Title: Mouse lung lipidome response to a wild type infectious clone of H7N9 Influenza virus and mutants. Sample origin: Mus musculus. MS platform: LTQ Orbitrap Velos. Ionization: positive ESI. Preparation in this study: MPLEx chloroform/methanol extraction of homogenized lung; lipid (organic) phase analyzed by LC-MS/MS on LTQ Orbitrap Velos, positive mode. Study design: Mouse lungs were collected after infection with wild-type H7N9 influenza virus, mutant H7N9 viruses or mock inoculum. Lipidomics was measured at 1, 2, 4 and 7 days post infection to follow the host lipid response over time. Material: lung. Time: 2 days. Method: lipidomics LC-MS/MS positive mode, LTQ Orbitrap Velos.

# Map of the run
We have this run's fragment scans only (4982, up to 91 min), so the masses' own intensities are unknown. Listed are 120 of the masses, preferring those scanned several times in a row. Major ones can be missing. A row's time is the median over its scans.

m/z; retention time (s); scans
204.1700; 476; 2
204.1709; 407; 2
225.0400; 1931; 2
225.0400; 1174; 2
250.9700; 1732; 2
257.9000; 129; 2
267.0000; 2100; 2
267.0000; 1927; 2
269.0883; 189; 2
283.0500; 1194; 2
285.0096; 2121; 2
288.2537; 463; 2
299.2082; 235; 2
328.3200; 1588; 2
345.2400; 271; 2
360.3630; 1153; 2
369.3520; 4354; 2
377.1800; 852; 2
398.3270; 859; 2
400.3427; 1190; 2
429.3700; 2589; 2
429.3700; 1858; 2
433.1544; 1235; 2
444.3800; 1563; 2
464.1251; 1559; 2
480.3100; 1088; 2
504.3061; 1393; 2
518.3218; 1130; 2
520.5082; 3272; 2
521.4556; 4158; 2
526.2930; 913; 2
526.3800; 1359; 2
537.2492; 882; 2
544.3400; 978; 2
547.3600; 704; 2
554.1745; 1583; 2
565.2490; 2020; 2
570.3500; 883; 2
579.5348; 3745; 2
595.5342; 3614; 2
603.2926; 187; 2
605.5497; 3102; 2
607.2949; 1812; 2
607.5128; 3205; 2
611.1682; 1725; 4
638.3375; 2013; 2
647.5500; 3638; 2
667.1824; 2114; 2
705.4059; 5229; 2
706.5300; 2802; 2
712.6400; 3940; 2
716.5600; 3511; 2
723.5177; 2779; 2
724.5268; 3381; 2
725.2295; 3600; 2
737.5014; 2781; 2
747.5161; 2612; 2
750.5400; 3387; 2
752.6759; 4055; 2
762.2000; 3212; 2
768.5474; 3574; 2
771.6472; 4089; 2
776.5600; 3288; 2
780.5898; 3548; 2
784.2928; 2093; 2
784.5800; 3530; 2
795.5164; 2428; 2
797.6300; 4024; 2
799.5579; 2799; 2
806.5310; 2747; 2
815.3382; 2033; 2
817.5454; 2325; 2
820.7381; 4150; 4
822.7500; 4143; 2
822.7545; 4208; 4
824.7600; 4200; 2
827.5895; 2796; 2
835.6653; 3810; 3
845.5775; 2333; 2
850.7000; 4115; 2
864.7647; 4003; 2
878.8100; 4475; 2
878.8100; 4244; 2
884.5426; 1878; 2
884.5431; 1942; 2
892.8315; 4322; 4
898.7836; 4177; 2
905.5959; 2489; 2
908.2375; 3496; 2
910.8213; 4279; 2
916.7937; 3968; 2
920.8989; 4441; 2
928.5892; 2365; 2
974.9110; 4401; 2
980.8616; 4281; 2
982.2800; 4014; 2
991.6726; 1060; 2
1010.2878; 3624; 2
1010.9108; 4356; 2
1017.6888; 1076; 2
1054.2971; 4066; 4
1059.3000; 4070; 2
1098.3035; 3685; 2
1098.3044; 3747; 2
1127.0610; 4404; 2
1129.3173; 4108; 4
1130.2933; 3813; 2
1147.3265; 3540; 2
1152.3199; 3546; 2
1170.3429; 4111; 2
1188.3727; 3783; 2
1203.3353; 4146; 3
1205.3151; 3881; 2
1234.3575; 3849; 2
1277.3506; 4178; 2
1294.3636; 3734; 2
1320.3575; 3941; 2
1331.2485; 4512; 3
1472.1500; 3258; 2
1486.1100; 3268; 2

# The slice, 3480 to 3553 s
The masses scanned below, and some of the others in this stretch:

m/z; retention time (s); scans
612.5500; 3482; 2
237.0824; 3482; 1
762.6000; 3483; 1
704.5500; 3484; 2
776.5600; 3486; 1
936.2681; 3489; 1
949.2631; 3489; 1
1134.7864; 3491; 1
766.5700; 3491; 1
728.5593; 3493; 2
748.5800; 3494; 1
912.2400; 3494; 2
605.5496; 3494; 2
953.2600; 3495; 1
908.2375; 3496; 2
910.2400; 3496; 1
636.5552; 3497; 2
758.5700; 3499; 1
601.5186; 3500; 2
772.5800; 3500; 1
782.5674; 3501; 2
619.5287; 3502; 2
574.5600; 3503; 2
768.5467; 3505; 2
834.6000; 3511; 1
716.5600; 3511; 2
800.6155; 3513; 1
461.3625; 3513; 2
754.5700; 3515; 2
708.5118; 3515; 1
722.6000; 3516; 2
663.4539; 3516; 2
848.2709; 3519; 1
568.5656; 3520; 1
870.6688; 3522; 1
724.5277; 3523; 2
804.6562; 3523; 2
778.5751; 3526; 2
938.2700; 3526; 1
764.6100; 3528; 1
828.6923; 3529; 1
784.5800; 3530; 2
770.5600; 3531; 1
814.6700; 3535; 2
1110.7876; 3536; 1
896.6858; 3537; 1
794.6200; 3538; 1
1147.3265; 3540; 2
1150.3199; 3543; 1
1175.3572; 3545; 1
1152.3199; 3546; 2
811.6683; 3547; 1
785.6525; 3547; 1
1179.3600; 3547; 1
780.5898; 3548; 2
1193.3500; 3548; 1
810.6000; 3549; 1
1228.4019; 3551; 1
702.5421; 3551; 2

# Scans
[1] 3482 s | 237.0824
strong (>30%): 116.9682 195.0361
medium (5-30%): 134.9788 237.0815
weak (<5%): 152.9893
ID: Reads as inorganic or metal-containing ion. Confidence 0.93.

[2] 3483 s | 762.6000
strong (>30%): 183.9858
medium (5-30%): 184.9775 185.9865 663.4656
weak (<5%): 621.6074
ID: C42H85NO8P+; most likely C42H85NO8P as [M]+. No structure assigned. Some main peaks are unassigned, so the spectrum may be mixed.

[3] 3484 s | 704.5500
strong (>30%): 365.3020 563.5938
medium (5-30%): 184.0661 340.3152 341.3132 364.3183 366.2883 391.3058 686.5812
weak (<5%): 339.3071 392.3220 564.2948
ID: Best ion formula, uncertain: C39H77NO7P+. What was isolated is the M+2 isotope of that ion.

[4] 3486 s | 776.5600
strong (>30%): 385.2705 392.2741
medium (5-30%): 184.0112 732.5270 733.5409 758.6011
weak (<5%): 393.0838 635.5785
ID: The ion is C45H79NO7P+. This scan alone may not settle the call.

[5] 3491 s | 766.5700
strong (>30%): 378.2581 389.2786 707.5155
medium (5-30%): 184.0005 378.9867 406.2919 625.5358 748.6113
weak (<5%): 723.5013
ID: Best ion formula, uncertain: C44H81NO7P+. Confidence 0.83. Likely class: Glycerophospholipids.
Peaks: 184.0005 C3H7NO6P+

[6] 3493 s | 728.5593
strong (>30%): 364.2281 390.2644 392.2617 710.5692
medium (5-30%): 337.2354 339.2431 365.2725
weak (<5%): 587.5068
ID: Best ion formula, uncertain: C41H79NO7P+. This scan alone may not settle the call. Confidence 0.70.
Peaks: 364.2281 C24H30NO2+; 365.2725 C25H35NO+•; 390.2644 C23H36NO4+; 587.5068 C38H67O4+

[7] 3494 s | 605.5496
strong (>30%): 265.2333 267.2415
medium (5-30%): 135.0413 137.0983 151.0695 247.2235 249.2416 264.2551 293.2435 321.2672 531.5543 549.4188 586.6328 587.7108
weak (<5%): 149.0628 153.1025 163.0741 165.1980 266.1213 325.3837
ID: The ion is C39H73O4+. This scan alone may not settle the call.

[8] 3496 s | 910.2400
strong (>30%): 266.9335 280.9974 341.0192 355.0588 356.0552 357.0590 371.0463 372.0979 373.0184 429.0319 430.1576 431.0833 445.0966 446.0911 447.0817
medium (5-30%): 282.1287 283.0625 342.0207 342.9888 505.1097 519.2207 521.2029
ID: Reads as siloxane background ion. This scan alone may not settle the call. Confidence 0.93.

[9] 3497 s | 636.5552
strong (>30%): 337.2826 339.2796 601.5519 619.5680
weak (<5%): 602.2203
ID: The ion is C39H74NO5+. This scan alone may not settle the call. Some main peaks are unassigned, so the spectrum may be mixed.

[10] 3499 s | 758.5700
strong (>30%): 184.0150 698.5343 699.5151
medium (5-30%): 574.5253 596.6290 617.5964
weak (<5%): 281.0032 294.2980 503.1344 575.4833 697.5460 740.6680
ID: Best ion formula, uncertain: C42H81NO8P+. This scan alone may not settle the call.

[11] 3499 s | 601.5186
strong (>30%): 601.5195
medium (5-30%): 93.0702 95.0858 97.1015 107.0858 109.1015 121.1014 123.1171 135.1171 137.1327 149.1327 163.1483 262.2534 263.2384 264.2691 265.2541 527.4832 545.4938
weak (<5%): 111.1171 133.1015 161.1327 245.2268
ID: Best ion formula, uncertain: C39H69O4+. Confidence 0.85.
Peaks: 93.0702 C7H9+; 95.0858 C7H11+; 97.1015 C7H13+; 107.0858 C8H11+; 109.1015 C8H13+; 111.1171 C8H15+; 121.1014 C9H13+; 123.1171 C9H15+; 133.1015 C10H13+; 135.1171 C10H15+; 137.1327 C10H17+; 149.1327 C11H17+; 161.1327 C12H17+; 163.1483 C12H19+; 245.2268 C18H29+; 263.2384 C18H31O+; 265.2541 C18H33O+; 527.4832 C36H63O2+; 545.4938 C36H65O3+; 601.5195 precursor

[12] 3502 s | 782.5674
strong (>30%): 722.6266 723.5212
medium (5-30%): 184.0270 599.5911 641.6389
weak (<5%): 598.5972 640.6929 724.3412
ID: Tentatively the lipid PC 36:4 (C44H80NO8P, [M+H]+). Some main peaks are unassigned, so the spectrum may be mixed.

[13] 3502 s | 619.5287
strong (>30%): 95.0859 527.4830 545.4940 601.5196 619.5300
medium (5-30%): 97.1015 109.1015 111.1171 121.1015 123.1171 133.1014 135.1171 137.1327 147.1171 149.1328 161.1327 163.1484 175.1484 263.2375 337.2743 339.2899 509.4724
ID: C39H71O5+; most likely C39H70O5 as [M+H]+. No structure assigned. Confidence 0.85.
Peaks: 95.0859 C7H11+; 97.1015 C7H13+; 109.1015 C8H13+; 111.1171 C8H15+; 121.1015 C9H13+; 123.1171 C9H15+; 133.1014 C10H13+; 135.1171 C10H15+; 137.1327 C10H17+; 147.1171 C11H15+; 149.1328 C11H17+; 161.1327 C12H17+; 163.1484 C12H19+; 175.1484 C13H19+; 263.2375 C18H31O+; 337.2743 C21H37O3+; 339.2899 C21H39O3+; 509.4724 C36H61O+; 527.4830 C36H63O2+; 545.4940 C36H65O3+; 601.5196 C39H69O4+; 619.5300 precursor

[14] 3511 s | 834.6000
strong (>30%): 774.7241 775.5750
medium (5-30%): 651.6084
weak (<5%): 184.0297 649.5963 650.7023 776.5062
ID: Best ion formula, uncertain: C48H85NO8P+. This scan alone may not settle the call. Some main peaks are unassigned, so the spectrum may be mixed.

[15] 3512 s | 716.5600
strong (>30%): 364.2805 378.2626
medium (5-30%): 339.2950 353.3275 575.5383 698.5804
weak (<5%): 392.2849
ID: Best ion formula, uncertain: C40H79NO7P+.

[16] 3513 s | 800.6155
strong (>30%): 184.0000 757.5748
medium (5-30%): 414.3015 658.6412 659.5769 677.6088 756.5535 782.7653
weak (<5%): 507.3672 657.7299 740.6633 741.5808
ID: Best ion formula, uncertain: C45H87NO8P+. Confidence 0.56.
Peaks: 184.0000 C3H7NO6P+; 414.3015 C26H40NO3+; 659.5769 C39H80O5P+; 677.6088 C43H81O5+; 756.5535 C42H79NO8P+; 757.5748 C43H82O8P+

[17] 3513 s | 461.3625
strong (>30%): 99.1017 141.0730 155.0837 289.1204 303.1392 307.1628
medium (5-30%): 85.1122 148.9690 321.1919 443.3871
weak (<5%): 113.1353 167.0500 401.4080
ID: Best ion formula, uncertain: C29H49O4+. This scan alone may not settle the call. Some main peaks are unassigned, so the spectrum may be mixed.

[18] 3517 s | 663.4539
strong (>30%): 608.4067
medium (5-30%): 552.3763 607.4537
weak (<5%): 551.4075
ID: The ion is C42H64O4P+. This scan alone may not settle the call. Some main peaks are unassigned, so the spectrum may be mixed.

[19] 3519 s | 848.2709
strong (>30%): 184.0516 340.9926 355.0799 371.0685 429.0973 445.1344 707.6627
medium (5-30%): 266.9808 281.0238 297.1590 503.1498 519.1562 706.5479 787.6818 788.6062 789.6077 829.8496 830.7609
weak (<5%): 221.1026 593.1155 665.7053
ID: Reads as siloxane background ion. This scan alone may not settle the call. Confidence 0.93.

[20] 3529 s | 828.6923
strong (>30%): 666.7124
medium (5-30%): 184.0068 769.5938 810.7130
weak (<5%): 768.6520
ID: Probably HexCer 42:1;O3, C48H93NO9, as [M+H]+. This scan alone may not settle the call. Confidence 0.87.
Peaks: 666.7124 C44H92NO2+

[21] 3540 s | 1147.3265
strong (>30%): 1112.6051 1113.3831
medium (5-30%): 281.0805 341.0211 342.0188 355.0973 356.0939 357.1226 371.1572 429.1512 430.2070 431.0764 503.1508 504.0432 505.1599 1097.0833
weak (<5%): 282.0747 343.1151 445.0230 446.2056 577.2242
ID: Best ion formula, uncertain: C54H60NaO26+. Some main peaks are unassigned, so the spectrum may be mixed.

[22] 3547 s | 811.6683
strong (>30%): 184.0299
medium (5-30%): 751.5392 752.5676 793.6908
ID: Best ion formula, uncertain: C47H92N2O6P+. Another ion of the same compound would help confirm this.

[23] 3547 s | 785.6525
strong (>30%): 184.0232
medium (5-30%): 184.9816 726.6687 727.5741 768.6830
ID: Best ion formula, uncertain: C45H90N2O6P+. This scan alone may not settle the call.

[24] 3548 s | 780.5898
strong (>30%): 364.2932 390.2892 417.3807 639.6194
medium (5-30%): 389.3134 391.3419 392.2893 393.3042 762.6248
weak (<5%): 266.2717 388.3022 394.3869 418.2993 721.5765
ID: Best ion formula, uncertain: C45H83NO7P+.

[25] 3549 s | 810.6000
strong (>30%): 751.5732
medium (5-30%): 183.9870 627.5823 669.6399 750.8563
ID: Best ion formula, uncertain: C46H85NO8P+. Some main peaks are unassigned, so the spectrum may be mixed.

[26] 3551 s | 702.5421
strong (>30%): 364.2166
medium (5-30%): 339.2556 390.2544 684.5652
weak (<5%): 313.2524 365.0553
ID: Tentatively the lipid PE 34:0 (C39H78NO8P, [M+H-H2O]+). Confidence 0.53.
Peaks: 364.2166 C21H33O3P+•

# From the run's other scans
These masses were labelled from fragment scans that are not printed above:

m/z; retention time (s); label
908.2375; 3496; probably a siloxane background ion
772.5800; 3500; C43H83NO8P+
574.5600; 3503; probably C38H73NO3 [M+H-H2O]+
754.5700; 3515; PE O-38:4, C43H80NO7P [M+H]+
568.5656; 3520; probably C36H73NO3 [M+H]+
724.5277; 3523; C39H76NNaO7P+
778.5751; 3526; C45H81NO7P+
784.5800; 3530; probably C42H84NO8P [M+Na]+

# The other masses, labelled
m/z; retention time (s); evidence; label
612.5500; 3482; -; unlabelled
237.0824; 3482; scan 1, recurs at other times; probably an inorganic or metal-containing ion (perhaps background, or a peak's tail)
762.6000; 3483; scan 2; probably C42H85NO8P [M]+ (the spectrum may be mixed)
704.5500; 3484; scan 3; perhaps an isotope peak of C39H77NO7P+
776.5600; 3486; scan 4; probably C45H79NO7P+
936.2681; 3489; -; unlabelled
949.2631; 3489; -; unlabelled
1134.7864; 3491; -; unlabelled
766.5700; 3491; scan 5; tentatively C44H81NO7P+
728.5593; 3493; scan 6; tentatively C41H79NO7P+
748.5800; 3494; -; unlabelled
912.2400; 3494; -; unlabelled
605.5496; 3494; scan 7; probably C39H73O4+
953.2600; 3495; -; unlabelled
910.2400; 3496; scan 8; probably a siloxane background ion
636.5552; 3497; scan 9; probably C39H74NO5+ (the spectrum may be mixed)
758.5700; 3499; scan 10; tentatively C42H81NO8P+
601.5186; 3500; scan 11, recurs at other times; tentatively C39H69O4+ (perhaps background, or a peak's tail)
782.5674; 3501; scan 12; tentatively PC 36:4, C44H80NO8P [M+H]+ (the spectrum may be mixed)
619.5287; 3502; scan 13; probably C39H70O5 [M+H]+
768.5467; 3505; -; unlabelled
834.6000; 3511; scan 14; tentatively C48H85NO8P+ (the spectrum may be mixed)
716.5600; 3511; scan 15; tentatively C40H79NO7P+
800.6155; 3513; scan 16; tentatively C45H87NO8P+
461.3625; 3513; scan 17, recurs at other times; tentatively C29H49O4+ (the spectrum may be mixed) (perhaps background, or a peak's tail)
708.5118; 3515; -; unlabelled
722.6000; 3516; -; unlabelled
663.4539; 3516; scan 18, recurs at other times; probably C42H64O4P+ (the spectrum may be mixed) (perhaps background, or a peak's tail)
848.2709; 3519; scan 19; probably a siloxane background ion
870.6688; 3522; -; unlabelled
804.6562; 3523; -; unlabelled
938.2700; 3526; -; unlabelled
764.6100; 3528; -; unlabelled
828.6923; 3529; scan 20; likely HexCer 42:1;O3, C48H93NO9 [M+H]+
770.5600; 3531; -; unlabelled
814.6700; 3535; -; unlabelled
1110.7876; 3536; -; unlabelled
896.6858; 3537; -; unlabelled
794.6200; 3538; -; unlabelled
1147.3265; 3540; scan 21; tentatively C54H60NaO26+ (the spectrum may be mixed)
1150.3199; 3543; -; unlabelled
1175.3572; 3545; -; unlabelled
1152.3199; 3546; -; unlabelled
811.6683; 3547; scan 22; tentatively C47H92N2O6P+
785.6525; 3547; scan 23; tentatively C45H90N2O6P+
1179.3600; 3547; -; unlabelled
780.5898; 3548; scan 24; tentatively C45H83NO7P+
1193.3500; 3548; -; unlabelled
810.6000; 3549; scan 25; tentatively C46H85NO8P+ (the spectrum may be mixed)
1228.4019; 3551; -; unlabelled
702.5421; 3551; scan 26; tentatively PE 34:0, C39H78NO8P [M+H-H2O]+